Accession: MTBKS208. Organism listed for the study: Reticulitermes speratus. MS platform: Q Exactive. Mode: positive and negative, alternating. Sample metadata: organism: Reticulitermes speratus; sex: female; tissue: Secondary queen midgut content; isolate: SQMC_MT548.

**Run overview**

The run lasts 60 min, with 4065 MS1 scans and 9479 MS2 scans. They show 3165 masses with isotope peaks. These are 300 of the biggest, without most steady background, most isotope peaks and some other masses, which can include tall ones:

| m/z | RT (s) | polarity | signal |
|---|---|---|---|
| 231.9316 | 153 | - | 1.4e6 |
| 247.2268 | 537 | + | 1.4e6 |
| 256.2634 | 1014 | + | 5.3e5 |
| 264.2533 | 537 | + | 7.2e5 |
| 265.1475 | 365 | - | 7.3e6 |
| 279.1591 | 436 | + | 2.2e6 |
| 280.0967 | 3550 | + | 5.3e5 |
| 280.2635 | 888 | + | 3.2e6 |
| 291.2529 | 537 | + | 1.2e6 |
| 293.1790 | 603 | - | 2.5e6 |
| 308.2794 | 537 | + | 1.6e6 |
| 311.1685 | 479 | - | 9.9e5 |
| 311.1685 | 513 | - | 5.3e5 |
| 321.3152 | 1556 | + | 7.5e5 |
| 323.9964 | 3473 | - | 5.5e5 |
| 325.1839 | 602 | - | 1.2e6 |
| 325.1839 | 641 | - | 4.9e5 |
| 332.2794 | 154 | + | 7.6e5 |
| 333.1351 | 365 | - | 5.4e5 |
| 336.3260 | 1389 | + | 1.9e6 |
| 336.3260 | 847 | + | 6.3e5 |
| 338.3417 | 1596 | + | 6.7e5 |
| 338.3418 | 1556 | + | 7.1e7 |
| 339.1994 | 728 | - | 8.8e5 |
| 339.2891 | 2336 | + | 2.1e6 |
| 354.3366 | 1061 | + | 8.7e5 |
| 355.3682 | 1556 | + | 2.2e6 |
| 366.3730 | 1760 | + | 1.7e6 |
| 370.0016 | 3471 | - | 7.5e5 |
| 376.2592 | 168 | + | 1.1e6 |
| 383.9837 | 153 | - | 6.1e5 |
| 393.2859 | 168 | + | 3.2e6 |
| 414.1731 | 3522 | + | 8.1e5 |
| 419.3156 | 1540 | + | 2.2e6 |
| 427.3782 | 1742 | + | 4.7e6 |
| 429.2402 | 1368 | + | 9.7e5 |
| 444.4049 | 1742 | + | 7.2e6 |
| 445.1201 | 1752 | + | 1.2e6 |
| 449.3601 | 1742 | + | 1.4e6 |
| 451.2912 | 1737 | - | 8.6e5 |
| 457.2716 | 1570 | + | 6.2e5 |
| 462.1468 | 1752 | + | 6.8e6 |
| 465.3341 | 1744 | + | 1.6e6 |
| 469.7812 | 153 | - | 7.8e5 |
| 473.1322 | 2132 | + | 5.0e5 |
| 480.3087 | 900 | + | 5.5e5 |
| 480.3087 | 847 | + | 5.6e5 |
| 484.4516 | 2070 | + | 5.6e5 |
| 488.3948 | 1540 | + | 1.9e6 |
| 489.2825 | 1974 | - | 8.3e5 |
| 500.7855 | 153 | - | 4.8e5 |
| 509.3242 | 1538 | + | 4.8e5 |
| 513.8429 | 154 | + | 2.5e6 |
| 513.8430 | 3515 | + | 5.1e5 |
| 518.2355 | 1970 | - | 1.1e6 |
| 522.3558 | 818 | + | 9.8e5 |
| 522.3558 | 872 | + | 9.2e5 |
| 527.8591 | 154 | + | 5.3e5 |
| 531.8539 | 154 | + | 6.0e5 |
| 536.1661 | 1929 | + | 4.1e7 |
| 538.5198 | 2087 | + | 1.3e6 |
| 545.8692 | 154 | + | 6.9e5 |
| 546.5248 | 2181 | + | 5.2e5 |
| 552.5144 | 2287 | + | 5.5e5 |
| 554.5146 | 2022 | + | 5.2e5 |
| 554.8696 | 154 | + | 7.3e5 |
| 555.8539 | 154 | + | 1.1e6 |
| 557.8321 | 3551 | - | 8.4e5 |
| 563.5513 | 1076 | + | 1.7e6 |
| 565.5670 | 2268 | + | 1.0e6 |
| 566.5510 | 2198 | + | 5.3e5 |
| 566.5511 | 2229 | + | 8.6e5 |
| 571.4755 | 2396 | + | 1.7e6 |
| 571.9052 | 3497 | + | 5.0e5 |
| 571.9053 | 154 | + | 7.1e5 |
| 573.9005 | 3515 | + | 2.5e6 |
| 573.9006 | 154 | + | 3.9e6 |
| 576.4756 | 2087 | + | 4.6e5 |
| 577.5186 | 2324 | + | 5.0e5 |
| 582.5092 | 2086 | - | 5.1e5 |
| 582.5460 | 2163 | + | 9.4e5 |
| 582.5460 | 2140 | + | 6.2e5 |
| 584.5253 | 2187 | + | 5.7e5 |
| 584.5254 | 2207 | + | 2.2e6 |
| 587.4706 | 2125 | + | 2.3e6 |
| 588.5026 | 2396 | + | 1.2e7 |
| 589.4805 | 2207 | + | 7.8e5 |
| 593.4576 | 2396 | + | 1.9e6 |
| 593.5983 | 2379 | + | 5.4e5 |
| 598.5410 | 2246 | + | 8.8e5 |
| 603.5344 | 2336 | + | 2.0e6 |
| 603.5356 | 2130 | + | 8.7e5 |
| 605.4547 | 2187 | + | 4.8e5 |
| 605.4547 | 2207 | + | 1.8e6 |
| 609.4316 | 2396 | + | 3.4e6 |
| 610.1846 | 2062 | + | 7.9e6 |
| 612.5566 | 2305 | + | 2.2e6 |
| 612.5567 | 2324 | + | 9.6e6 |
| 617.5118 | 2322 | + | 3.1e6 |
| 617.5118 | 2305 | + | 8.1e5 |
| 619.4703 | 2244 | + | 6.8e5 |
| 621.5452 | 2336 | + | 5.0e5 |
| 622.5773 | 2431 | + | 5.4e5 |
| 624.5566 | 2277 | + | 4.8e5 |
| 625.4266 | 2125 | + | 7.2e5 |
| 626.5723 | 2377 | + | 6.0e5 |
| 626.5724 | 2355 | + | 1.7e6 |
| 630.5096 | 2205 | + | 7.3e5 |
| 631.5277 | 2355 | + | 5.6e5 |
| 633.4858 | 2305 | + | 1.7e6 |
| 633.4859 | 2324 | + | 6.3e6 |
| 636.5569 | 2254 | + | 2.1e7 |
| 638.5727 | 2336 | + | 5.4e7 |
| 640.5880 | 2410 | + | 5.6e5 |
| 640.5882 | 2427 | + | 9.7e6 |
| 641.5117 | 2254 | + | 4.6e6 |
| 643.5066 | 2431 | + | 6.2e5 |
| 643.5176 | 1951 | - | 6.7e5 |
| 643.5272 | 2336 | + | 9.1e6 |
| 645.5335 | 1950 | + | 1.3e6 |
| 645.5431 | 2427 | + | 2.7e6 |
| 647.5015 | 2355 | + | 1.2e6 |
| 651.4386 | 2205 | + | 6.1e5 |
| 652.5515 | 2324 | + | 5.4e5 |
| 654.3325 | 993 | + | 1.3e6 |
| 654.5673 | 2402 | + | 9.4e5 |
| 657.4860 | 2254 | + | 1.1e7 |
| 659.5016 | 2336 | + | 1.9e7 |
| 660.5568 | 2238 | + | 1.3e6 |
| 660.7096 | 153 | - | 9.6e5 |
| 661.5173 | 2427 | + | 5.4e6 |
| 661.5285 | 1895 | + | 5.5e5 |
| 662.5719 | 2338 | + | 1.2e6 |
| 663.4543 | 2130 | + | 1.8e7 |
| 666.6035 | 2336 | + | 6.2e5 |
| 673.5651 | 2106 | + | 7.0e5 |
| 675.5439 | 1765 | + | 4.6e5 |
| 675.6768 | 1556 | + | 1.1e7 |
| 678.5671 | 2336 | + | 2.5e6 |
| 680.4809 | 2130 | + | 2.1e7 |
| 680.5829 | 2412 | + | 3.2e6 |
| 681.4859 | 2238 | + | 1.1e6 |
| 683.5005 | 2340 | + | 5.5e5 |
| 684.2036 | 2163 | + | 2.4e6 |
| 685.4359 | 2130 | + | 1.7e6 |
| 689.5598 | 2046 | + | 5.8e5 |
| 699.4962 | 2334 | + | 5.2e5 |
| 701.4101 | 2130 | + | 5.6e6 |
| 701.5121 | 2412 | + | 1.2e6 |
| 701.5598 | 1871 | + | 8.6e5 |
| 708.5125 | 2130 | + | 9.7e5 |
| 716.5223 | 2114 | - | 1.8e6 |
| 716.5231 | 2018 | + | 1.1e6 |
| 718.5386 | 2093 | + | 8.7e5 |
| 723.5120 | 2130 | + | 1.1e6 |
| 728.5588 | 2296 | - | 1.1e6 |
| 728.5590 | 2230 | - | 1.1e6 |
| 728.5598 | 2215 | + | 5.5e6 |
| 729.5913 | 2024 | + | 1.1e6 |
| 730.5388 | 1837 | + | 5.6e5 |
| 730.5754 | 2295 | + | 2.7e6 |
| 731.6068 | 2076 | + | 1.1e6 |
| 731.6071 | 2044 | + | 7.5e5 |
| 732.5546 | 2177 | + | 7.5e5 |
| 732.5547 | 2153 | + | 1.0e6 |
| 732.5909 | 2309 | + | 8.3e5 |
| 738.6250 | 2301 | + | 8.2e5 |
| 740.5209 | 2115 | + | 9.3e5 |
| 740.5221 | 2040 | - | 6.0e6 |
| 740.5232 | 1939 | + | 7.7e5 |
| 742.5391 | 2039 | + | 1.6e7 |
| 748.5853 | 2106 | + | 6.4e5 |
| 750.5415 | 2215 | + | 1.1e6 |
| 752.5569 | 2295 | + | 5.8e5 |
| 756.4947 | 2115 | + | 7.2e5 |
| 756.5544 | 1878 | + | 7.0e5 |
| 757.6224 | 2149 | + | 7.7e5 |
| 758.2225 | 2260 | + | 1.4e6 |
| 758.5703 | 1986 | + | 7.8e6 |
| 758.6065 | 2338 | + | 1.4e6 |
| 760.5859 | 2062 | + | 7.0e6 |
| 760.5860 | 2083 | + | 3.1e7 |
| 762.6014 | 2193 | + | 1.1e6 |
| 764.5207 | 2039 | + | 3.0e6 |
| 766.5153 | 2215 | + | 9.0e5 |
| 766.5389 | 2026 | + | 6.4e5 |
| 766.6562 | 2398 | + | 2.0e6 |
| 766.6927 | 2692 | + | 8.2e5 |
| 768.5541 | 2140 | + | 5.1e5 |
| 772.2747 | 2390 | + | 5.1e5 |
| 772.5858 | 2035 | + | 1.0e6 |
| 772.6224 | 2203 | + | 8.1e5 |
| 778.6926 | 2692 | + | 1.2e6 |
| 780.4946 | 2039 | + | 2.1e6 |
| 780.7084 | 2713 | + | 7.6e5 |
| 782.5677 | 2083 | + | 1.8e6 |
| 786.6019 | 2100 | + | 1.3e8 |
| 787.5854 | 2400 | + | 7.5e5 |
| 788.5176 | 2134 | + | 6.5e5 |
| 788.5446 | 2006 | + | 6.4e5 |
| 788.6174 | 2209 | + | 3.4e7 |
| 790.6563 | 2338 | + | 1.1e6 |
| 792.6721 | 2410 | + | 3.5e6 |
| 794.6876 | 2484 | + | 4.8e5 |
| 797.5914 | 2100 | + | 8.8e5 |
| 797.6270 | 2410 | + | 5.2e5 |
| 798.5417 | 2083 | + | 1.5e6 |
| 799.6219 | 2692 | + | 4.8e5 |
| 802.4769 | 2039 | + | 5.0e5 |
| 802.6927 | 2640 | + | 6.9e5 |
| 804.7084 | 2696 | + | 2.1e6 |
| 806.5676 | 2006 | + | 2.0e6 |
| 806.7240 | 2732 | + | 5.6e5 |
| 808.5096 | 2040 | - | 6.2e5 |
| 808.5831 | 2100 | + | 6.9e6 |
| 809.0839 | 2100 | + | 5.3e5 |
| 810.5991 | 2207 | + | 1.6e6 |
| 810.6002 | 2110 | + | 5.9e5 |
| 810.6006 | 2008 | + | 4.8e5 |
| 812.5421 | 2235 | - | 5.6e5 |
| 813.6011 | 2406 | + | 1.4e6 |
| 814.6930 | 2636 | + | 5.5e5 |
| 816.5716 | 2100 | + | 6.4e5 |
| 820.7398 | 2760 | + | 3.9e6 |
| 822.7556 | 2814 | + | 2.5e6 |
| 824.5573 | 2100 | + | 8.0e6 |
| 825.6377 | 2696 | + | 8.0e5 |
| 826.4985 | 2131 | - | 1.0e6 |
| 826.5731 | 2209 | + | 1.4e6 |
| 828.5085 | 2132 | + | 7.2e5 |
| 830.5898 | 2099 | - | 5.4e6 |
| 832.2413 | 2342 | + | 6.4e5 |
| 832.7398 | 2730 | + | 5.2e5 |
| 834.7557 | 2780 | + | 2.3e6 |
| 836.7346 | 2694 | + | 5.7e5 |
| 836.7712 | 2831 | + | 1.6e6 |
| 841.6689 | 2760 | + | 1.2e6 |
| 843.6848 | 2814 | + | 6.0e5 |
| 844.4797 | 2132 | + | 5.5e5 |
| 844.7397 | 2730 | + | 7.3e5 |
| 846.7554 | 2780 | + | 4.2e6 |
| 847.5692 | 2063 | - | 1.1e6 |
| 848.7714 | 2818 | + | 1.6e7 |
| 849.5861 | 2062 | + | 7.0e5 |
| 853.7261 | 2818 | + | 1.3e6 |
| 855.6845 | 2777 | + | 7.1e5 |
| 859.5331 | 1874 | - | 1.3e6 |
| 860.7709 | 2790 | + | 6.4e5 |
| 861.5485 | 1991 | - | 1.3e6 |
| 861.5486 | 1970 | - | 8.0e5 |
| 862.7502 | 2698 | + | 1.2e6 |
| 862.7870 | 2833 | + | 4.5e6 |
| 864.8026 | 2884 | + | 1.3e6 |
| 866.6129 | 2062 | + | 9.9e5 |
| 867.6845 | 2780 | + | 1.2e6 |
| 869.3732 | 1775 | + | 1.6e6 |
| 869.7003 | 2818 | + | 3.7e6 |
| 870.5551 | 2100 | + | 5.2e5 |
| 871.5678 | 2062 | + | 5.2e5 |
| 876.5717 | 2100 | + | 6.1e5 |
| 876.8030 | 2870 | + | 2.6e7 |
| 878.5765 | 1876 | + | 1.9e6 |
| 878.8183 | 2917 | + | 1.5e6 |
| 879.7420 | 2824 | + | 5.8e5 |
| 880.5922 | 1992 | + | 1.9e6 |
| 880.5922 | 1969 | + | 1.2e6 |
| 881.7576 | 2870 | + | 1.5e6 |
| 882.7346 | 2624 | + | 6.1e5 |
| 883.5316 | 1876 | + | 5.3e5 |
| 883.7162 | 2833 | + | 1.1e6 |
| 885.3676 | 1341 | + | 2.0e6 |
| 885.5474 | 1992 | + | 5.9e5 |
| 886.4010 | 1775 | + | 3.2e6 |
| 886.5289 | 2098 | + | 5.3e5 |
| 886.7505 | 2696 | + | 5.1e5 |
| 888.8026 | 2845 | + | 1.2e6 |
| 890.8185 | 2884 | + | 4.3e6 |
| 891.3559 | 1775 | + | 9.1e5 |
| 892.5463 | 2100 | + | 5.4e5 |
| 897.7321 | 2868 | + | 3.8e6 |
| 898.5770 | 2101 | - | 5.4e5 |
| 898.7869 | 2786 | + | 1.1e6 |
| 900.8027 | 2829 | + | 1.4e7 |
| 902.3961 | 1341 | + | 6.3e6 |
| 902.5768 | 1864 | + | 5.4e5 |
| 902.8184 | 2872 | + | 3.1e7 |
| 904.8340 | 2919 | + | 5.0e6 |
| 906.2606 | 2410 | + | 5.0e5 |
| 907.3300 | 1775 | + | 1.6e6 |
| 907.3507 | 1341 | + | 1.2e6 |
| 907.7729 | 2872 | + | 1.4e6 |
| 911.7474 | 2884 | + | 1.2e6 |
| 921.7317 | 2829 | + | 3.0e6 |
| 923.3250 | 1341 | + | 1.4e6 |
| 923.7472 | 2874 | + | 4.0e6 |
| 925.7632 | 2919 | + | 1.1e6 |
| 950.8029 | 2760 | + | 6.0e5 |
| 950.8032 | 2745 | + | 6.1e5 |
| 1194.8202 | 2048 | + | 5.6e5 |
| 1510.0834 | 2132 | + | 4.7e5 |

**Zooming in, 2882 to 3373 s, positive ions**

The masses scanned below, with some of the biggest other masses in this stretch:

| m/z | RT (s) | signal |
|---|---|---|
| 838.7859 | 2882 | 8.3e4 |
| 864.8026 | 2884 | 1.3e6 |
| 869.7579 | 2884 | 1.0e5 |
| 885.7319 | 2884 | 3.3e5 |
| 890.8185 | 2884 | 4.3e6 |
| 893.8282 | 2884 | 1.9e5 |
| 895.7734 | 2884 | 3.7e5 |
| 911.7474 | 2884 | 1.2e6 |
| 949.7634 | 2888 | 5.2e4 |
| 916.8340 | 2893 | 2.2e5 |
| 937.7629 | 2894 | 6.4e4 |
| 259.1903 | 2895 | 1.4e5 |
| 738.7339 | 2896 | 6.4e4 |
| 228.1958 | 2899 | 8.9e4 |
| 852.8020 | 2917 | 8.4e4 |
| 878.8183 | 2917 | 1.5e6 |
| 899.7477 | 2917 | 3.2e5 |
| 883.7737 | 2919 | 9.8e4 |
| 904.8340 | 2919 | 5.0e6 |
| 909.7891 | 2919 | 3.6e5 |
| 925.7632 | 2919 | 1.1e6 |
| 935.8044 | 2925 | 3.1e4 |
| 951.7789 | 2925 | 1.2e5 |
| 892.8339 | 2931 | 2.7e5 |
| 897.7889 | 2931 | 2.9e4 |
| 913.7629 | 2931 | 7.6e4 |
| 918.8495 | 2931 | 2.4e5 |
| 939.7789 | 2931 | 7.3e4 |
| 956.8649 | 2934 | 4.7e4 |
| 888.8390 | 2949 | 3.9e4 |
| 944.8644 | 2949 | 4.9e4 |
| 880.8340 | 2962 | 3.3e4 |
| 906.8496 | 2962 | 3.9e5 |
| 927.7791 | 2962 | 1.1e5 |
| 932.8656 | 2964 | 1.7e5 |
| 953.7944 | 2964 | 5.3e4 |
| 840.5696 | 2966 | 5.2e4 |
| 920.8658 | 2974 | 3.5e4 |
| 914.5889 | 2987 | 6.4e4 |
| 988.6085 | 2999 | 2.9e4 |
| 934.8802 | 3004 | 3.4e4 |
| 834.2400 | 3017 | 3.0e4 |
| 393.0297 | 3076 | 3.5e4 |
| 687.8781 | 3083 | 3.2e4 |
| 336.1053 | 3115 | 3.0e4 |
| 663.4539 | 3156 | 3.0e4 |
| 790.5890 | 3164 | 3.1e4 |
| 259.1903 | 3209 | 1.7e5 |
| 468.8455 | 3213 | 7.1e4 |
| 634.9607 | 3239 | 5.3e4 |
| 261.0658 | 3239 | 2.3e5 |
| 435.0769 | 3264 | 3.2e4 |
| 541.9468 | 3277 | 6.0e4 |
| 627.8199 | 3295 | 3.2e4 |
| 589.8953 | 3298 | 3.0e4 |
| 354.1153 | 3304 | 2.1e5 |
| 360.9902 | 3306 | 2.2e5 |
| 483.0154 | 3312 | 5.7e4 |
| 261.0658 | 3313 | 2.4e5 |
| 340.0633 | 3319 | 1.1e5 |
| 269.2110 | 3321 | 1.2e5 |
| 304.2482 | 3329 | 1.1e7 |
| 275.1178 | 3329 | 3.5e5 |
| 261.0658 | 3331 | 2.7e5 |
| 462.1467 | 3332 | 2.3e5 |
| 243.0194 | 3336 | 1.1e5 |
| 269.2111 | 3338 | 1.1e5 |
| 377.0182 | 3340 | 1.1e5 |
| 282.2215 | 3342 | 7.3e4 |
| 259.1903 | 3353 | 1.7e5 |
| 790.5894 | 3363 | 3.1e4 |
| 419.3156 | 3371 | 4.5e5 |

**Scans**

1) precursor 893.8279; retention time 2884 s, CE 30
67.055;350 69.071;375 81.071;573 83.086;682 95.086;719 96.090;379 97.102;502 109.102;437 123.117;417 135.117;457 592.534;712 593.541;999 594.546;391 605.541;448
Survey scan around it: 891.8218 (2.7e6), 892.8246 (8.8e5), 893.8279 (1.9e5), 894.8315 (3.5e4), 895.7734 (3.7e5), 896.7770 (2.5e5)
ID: Ion formula C55H109N2O6+; adduct and structure open. Another ion of the same compound would help confirm this.
Peak assignments: 605.541 C38H71NO4+• | 135.117 C10H15+ | 123.117 C9H15+ | 109.102 C8H13+ | 97.102 C7H13+ | 95.086 C7H11+ | 83.086 C6H11+ | 69.071 C5H9+ | 67.055 C5H7+

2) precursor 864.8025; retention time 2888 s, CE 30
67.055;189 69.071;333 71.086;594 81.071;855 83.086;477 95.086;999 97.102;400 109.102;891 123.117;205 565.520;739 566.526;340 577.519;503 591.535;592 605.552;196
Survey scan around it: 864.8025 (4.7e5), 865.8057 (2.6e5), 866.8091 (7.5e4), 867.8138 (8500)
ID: Level 3: TG 51:1 | C54H102O6 | [M+NH4]+.
Peak assignments: 605.552 C39H73O4+ | 591.535 C38H71O4+ | 565.520 C36H69O4+ | 123.117 C9H15+ | 109.102 C8H13+ | 97.102 C7H13+ | 95.086 C7H11+ | 83.086 C6H11+ | 81.071 C6H9+ | 71.086 C5H11+ | 69.071 C5H9+ | 67.055 C5H7+

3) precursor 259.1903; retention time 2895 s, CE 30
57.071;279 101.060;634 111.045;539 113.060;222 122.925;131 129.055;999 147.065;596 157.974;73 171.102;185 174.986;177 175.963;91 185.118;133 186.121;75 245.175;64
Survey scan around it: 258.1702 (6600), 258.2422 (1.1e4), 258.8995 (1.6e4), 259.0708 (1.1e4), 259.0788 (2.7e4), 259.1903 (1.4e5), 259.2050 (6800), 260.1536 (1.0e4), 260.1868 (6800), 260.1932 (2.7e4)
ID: C14H26O4, [M+H]+: dibutyladipate or an isomer (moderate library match). CCCCOC(=O)CCCCC(=O)OCCCC. (Lipids and lipid-like molecules / Fatty Acyls).
Peak assignments: 185.118 C10H17O3+ (C4H10O lost) | 147.065 C6H11O4+ | 129.055 C6H9O3+ | 111.045 C6H7O2+ | 101.060 C5H9O2+

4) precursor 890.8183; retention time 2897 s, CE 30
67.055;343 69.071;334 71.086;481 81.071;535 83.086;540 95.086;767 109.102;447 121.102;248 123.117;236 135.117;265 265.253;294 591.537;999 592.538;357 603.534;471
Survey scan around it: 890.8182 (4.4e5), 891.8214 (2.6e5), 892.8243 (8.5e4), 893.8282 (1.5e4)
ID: [M+NH4]+ of TG 53:2, C56H104O6 (rule-based lipid annotation).
Peak assignments: 591.537 C38H71O4+ | 265.253 C18H33O+ | 135.117 C10H15+ | 123.117 C9H15+ | 121.102 C9H13+ | 109.102 C8H13+ | 95.086 C7H11+ | 83.086 C6H11+ | 81.071 C6H9+ | 71.086 C5H11+ | 69.071 C5H9+ | 67.055 C5H7+

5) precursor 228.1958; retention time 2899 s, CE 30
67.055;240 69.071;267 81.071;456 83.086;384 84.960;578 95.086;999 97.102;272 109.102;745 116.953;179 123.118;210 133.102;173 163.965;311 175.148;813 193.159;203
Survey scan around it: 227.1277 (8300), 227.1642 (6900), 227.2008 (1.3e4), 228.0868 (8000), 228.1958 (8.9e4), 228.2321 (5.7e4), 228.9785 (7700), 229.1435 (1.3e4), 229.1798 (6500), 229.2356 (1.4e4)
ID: Ion formula C13H26NO2+; adduct and structure open.
Peak assignments: 193.159 C13H21O+ (H2O + NH3 lost) | 175.148 C13H19+ (2 H2O + NH3 lost) | 133.102 C10H13+ | 123.118 C9H15+ | 109.102 C8H13+ | 97.102 C7H13+ | 95.086 C7H11+ | 83.086 C6H11+ | 81.071 C6H9+ | 69.071 C5H9+ | 67.055 C5H7+

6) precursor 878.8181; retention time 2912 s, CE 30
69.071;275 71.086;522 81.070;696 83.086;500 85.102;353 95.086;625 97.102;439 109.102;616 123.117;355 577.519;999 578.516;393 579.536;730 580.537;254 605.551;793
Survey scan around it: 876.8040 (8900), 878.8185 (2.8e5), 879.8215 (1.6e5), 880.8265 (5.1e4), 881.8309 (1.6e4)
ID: Ion formula C55H108NO6+; adduct and structure open. Likely class: Glycerolipids.
Peak assignments: 605.551 C39H73O4+ | 579.536 C37H71O4+ | 578.516 C36H68NO4+ | 577.519 C37H69O4+ | 123.117 C9H15+ | 109.102 C8H13+ | 97.102 C7H13+ | 95.086 C7H11+ | 85.102 C6H13+ | 83.086 C6H11+ | 81.070 C6H9+ | 71.086 C5H11+ | 69.071 C5H9+

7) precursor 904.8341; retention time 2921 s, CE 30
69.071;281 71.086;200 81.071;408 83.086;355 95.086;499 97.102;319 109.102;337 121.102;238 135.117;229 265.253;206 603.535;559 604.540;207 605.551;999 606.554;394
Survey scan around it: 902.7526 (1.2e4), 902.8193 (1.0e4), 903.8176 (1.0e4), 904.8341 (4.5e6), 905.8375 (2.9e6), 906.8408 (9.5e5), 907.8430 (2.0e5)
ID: triacylglycerol; TG 54:2; C57H106O6; [M+NH4]+.
Peak assignments: 605.551 C39H73O4+ | 603.535 C39H71O4+ | 265.253 C18H33O+ | 135.117 C10H15+ | 121.102 C9H13+ | 109.102 C8H13+ | 97.102 C7H13+ | 95.086 C7H11+ | 83.086 C6H11+ | 81.071 C6H9+ | 71.086 C5H11+ | 69.071 C5H9+

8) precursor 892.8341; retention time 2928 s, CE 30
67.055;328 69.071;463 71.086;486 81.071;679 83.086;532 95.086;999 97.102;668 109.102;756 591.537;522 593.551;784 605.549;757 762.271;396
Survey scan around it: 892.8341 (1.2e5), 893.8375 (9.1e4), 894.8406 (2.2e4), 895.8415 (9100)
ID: [M+NH4]+ of TG 53:1, C56H106O6 (rule-based lipid annotation).
Peak assignments: 593.551 C38H73O4+ | 591.537 C38H71O4+ | 109.102 C8H13+ | 97.102 C7H13+ | 95.086 C7H11+ | 83.086 C6H11+ | 81.071 C6H9+ | 71.086 C5H11+ | 69.071 C5H9+ | 67.055 C5H7+

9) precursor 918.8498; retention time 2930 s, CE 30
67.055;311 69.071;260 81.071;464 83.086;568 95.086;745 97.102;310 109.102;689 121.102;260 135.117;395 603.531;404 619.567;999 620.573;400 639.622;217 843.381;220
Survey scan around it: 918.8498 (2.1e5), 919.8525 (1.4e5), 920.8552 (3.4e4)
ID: C58H112NO6+; most likely C58H108O6 as [M+NH4]+. No structure assigned. Likely class: Glycerolipids.
Peak assignments: 619.567 C40H75O4+ | 135.117 C10H15+ | 121.102 C9H13+ | 109.102 C8H13+ | 97.102 C7H13+ | 95.086 C7H11+ | 83.086 C6H11+ | 81.071 C6H9+ | 69.071 C5H9+ | 67.055 C5H7+

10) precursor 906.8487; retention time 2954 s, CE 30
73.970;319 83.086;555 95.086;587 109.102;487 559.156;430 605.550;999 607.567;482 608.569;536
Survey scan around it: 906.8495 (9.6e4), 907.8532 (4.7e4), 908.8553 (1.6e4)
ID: Lipid: TG 54:1 (C57H108O6, [M+NH4]+). Only the total of carbons and double bonds is known.
Peak assignments: 607.567 C39H75O4+ | 109.102 C8H13+ | 95.086 C7H11+ | 83.086 C6H11+

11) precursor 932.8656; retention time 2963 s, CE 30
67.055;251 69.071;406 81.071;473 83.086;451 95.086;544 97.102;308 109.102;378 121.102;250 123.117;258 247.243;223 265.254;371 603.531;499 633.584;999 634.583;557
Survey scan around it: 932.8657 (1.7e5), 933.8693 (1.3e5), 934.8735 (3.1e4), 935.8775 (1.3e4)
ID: C59H114NO6+; most likely C59H110O6 as [M+NH4]+. No structure assigned. Likely class: Glycerolipids.
Peak assignments: 633.584 C41H77O4+ | 265.254 C18H33O+ | 247.243 C18H31+ | 123.117 C9H15+ | 121.102 C9H13+ | 109.102 C8H13+ | 97.102 C7H13+ | 95.086 C7H11+ | 83.086 C6H11+ | 81.071 C6H9+ | 69.071 C5H9+ | 67.055 C5H7+

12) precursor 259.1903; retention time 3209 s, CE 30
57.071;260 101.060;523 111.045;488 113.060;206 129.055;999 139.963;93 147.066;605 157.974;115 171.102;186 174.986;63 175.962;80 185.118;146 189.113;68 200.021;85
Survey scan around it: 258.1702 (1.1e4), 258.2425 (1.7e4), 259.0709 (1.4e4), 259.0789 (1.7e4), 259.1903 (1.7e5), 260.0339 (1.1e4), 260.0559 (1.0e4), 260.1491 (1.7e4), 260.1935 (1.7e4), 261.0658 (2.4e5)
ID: Tentatively dibutyladipate, CCCCOC(=O)CCCCC(=O)OCCCC (C14H26O4, [M+H]+). Likely class: Fatty Acyls.
Structure candidates for C14H26O4 [M+H]+, most likely first: dibutyladipate, CCCCOC(=O)CCCCC(=O)OCCCC, p=0.53 | Diisobutyl adipate, CC(C)COC(=O)CCCCC(=O)OCC(C)C, p=0.19 | none of these, p=0.28
Peak assignments: 189.113 C9H17O4+ (C5H10 lost) | 185.118 C10H17O3+ (C4H10O lost) | 171.102 C9H15O3+ (C5H12O lost) | 147.066 C6H11O4+ | 129.055 C6H9O3+ | 113.060 C6H9O2+ | 111.045 C6H7O2+ | 101.060 C5H9O2+ | 57.071 C4H9+

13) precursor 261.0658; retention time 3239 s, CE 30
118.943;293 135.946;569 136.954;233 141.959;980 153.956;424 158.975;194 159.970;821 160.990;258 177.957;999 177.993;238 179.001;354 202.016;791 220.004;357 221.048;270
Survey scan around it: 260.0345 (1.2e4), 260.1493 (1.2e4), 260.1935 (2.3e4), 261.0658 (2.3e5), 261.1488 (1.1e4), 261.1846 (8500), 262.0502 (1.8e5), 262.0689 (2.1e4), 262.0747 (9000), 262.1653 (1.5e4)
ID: Probably not a sample metabolite as such: iron adduct ion, FeC9H19NO4+.

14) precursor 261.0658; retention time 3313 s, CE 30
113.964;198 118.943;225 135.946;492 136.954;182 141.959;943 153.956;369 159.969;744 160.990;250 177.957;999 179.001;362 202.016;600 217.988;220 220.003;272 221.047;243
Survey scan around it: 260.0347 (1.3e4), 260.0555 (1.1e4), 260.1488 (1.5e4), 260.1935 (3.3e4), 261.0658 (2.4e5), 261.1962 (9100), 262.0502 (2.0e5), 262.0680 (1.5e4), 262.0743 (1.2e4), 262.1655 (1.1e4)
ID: Probably not a sample metabolite as such: iron adduct ion, FeC9H19NO4+.

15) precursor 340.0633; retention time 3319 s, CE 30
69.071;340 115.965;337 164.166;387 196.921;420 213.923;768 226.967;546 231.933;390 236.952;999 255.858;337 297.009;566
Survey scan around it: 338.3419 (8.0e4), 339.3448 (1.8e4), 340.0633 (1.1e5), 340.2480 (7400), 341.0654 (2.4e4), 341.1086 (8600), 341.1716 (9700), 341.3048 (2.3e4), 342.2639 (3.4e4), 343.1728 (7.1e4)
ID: Reads as inorganic or metal-containing ion.

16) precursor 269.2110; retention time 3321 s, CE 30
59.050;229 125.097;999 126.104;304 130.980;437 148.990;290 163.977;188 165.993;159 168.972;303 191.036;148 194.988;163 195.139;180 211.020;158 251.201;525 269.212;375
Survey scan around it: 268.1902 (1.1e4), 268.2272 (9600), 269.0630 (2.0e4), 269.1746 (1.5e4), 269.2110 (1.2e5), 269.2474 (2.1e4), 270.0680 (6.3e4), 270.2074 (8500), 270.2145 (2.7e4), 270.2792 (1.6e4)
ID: Ion formula C16H29O3+; adduct and structure open. Another ion of the same compound would help confirm this.

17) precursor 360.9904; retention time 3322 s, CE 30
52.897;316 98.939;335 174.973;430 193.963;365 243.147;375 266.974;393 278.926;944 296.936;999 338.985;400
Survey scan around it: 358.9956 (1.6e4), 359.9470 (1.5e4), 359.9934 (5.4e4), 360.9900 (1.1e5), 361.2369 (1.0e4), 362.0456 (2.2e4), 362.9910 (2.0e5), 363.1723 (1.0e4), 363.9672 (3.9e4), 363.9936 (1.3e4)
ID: Reads as inorganic or metal-containing ion.

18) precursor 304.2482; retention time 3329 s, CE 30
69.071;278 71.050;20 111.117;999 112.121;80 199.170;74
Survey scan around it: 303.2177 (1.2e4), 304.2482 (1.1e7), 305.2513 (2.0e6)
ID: Likely 2,2,4-Trimethyl-1,3-pentadienol diisobutyrate, CC(C)C(=O)OCC(C)(C)C(OC(=O)C(C)C)C(C)C (C16H30O4, [M+NH4]+). Likely class: Carboxylic acids and derivatives.
Structure candidates for C16H30O4 [M+NH4]+, most likely first: 2,2,4-Trimethyl-1,3-pentadienol diisobutyrate, CC(C)C(=O)OCC(C)(C)C(OC(=O)C(C)C)C(C)C, p=0.87 | (3-butanoyloxy-2,2,4-trimethylpentyl) butanoate, CCCC(=O)OCC(C)(C)C(OC(=O)CCC)C(C)C, p=0.04 | none of these, p=0.09
Peak assignments: 199.170 C12H23O2+ | 111.117 C8H15+ | 69.071 C5H9+

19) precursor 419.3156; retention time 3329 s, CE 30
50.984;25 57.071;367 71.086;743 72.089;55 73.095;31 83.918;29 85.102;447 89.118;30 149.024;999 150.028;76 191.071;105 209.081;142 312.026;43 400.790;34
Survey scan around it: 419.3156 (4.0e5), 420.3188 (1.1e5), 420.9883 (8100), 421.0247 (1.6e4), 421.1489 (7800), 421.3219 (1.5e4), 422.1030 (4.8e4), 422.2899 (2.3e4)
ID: C26H43O4+; most likely C26H42O4 as [M+H]+. No structure assigned. Likely class: Benzene and substituted derivatives.
Peak assignments: 209.081 C11H13O4+ | 191.071 C11H11O3+ | 149.024 C8H5O3+ | 85.102 C6H13+ | 71.086 C5H11+ | 57.071 C4H9+

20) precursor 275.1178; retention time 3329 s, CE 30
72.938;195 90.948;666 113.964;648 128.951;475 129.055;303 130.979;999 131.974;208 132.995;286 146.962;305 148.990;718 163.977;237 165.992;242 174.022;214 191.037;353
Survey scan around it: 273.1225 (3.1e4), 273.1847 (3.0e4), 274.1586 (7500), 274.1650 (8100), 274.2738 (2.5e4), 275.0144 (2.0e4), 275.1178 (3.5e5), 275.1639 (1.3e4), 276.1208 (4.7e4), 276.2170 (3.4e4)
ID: Probably not a sample metabolite as such: iron adduct ion, FeC11H25NO3+.

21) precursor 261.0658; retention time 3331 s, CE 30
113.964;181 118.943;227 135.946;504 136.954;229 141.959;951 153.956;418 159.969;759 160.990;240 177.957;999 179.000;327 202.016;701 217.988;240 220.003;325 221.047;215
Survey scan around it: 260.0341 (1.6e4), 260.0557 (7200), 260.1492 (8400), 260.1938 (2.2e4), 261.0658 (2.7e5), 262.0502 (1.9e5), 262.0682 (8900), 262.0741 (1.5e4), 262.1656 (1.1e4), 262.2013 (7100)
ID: Probably not a sample metabolite as such: iron adduct ion, FeC9H19NO4+.

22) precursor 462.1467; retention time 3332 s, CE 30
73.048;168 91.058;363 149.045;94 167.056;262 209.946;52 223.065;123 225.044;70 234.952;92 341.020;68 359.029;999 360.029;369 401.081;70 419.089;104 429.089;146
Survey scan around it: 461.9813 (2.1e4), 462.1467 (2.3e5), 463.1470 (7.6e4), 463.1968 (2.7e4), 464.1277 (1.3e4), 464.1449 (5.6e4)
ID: Reads as siloxane background ion.

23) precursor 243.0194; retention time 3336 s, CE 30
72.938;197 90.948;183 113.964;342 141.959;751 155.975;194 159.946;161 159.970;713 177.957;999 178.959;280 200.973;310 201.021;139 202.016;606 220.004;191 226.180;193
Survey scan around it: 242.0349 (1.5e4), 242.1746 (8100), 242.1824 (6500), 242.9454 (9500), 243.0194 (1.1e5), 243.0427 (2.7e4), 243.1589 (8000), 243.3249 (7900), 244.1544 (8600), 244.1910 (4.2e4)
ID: Reads as inorganic or metal-containing ion.

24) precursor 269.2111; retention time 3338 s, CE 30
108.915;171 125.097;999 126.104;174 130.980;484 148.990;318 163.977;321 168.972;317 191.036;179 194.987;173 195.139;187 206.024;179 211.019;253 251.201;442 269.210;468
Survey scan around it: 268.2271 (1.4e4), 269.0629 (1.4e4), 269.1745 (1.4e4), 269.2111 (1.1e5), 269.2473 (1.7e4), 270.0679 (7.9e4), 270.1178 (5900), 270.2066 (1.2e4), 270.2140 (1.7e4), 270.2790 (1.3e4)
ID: Ion formula C16H29O3+; adduct and structure open. Another ion of the same compound would help confirm this. Some main peaks are unassigned, so the spectrum may be mixed.

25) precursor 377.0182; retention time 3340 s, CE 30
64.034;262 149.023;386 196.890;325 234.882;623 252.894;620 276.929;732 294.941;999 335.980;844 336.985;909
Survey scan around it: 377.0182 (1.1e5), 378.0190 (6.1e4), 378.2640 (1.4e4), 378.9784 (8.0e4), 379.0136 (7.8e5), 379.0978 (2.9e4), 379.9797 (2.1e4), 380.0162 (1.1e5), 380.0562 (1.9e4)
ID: Reads as inorganic or metal-containing ion.

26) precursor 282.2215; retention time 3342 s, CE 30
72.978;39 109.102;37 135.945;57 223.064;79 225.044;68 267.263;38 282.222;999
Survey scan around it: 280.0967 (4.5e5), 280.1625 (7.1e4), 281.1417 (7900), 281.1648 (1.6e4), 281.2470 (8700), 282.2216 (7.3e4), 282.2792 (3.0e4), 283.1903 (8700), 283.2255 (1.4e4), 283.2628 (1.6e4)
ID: Reads as siloxane background ion.

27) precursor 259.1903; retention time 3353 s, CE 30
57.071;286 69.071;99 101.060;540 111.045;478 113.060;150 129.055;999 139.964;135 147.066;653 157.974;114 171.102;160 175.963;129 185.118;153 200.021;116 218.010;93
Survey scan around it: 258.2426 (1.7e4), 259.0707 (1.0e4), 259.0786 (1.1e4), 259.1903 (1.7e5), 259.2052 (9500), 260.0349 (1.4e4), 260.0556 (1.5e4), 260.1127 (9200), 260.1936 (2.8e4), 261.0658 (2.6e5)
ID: Tentatively dibutyladipate, CCCCOC(=O)CCCCC(=O)OCCCC (C14H26O4, [M+H]+). Likely class: Fatty Acyls.
Structure candidates for C14H26O4 [M+H]+, most likely first: dibutyladipate, CCCCOC(=O)CCCCC(=O)OCCCC, p=0.52 | Diisobutyl adipate, CC(C)COC(=O)CCCCC(=O)OCC(C)C, p=0.19 | none of these, p=0.29
Peak assignments: 185.118 C10H17O3+ (C4H10O lost) | 171.102 C9H15O3+ (C5H12O lost) | 147.066 C6H11O4+ | 129.055 C6H9O3+ | 113.060 C6H9O2+ | 111.045 C6H7O2+ | 101.060 C5H9O2+ | 69.071 C5H9+ | 57.071 C4H9+

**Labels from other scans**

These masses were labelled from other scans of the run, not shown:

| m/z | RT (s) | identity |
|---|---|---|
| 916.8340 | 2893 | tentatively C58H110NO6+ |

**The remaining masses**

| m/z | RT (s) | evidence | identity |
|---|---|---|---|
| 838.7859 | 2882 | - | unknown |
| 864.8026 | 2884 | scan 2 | TG 51:1, C54H102O6 [M+NH4]+ |
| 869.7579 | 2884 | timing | probably [M+Na]+ of the molecule that gives 864.8026 (TG 51:1) |
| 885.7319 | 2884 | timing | probably [M+K]+ of the molecule that gives 864.8026 (TG 51:1) |
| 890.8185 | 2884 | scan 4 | TG 53:2, C56H104O6 [M+NH4]+ |
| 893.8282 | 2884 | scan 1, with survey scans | probably an isotope peak of 890.8185, and not the ion that its scan alone suggests |
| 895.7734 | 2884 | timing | probably [M+Na]+ of the molecule that gives 890.8185 (TG 53:2) |
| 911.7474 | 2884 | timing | probably [M+K]+ of the molecule that gives 890.8185 (TG 53:2) |
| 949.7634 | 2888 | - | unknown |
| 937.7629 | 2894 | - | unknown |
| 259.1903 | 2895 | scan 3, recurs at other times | tentatively dibutyladipate or an isomer, C14H26O4 [M+H]+, usually a lab contaminant (perhaps background, or a peak's tail) |
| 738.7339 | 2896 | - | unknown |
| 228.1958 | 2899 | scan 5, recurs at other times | C13H26NO2+ (perhaps background, or a peak's tail) |
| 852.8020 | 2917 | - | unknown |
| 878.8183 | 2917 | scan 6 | C55H108NO6+, which with 883.7737 and 899.7477 fits [M+NH4]+ of C55H104O6 |
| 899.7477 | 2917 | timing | probably [M+K]+ of the molecule that gives 878.8183 (C55H104O6) |
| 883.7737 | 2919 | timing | probably [M+Na]+ of the molecule that gives 878.8183 (C55H104O6) |
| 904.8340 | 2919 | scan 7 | TG 54:2, C57H106O6 [M+NH4]+ |
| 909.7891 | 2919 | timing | probably [M+Na]+ of the molecule that gives 904.8340 (TG 54:2) |
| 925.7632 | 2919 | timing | probably [M+K]+ of the molecule that gives 904.8340 (TG 54:2) |
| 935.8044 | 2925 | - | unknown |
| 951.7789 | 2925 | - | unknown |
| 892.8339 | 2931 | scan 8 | TG 53:1, C56H106O6 [M+NH4]+ |
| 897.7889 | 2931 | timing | probably [M+Na]+ of the molecule that gives 892.8339 (TG 53:1) |
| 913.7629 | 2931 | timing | probably [M+K]+ of the molecule that gives 892.8339 (TG 53:1) |
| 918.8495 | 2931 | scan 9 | probably C58H108O6 [M+NH4]+ |
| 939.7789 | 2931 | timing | probably [M+K]+ of the molecule that gives 918.8495 (C58H108O6) |
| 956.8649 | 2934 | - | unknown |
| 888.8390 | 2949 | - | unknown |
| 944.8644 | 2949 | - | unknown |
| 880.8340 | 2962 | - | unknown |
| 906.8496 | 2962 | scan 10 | TG 54:1, C57H108O6 [M+NH4]+ |
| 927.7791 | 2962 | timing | probably [M+K]+ of the molecule that gives 906.8496 (TG 54:1) |
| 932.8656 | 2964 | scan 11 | probably C59H110O6 [M+NH4]+ |
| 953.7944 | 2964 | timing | probably [M+K]+ of the molecule that gives 932.8656 (C59H110O6) |
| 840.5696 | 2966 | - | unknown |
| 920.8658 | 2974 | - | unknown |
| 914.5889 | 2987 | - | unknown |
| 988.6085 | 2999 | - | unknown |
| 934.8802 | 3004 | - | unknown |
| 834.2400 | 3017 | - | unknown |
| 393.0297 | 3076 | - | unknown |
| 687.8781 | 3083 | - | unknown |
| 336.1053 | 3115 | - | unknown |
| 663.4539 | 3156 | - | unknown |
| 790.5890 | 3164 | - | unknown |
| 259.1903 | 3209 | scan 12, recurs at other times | tentatively dibutyladipate, C14H26O4 [M+H]+, usually a lab contaminant (perhaps background, or a peak's tail) |
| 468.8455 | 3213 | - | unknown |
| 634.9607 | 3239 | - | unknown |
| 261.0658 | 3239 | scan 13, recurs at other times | probably an iron adduct ion (perhaps background, or a peak's tail) |
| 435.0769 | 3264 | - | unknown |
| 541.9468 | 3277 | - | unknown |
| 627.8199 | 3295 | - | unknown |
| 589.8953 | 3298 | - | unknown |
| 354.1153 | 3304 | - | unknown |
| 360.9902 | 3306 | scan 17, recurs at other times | probably an inorganic or metal-containing ion (perhaps background, or a peak's tail) |
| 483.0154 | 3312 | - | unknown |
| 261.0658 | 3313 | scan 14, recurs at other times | probably an iron adduct ion (perhaps background, or a peak's tail) |
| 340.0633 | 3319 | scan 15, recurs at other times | probably an inorganic or metal-containing ion (perhaps background, or a peak's tail) |
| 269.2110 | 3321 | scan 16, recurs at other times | probably C16H29O3+ (perhaps background, or a peak's tail) |
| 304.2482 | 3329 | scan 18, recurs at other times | likely 2,2,4-Trimethyl-1,3-pentadienol diisobutyrate, C16H30O4 [M+NH4]+, usually a lab contaminant (perhaps background, or a peak's tail) |
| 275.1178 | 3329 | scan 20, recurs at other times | probably an iron adduct ion (perhaps background, or a peak's tail) |
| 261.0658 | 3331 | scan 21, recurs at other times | probably an iron adduct ion (perhaps background, or a peak's tail) |
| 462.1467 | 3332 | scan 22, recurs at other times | probably a siloxane background ion (perhaps background, or a peak's tail) |
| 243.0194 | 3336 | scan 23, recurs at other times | probably an inorganic or metal-containing ion (perhaps background, or a peak's tail) |
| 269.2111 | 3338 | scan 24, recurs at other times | probably C16H29O3+ (the spectrum may be mixed) (perhaps background, or a peak's tail) |
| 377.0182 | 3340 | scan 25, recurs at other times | probably an inorganic or metal-containing ion (perhaps background, or a peak's tail) |
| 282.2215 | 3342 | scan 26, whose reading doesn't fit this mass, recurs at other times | unknown (perhaps background, or a peak's tail) |
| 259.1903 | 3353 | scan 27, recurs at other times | tentatively dibutyladipate, C14H26O4 [M+H]+, usually a lab contaminant (perhaps background, or a peak's tail) |
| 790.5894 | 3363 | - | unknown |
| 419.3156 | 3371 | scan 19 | probably C26H42O4 [M+H]+ |

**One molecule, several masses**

- At 2884 s, 3 masses probably come from one molecule, TG 53:2 (C56H104O6): 890.8185 [M+NH4]+, 895.7734 [M+Na]+ and 911.7474 [M+K]+.
- At 2884 s, 3 masses probably come from one molecule, TG 51:1 (C54H102O6): 864.8026 [M+NH4]+, 869.7579 [M+Na]+ and 885.7319 [M+K]+.
- At 2917 s, 3 masses probably come from one molecule, C55H104O6: 878.8183 [M+NH4]+, 883.7737 [M+Na]+ and 899.7477 [M+K]+.
- At 2919 s, 3 masses probably come from one molecule, TG 54:2 (C57H106O6): 904.8340 [M+NH4]+, 909.7891 [M+Na]+ and 925.7632 [M+K]+.
- At 2931 s, 3 masses probably come from one molecule, TG 53:1 (C56H106O6): 892.8339 [M+NH4]+, 897.7889 [M+Na]+ and 913.7629 [M+K]+.
- At 2931 s, 2 masses probably come from one molecule, C58H108O6: 918.8495 [M+NH4]+ and 939.7789 [M+K]+.
- At 2962 s, 2 masses probably come from one molecule, TG 54:1 (C57H108O6): 906.8496 [M+NH4]+ and 927.7791 [M+K]+.
- At 2964 s, 2 masses probably come from one molecule, C59H110O6: 932.8656 [M+NH4]+ and 953.7944 [M+K]+.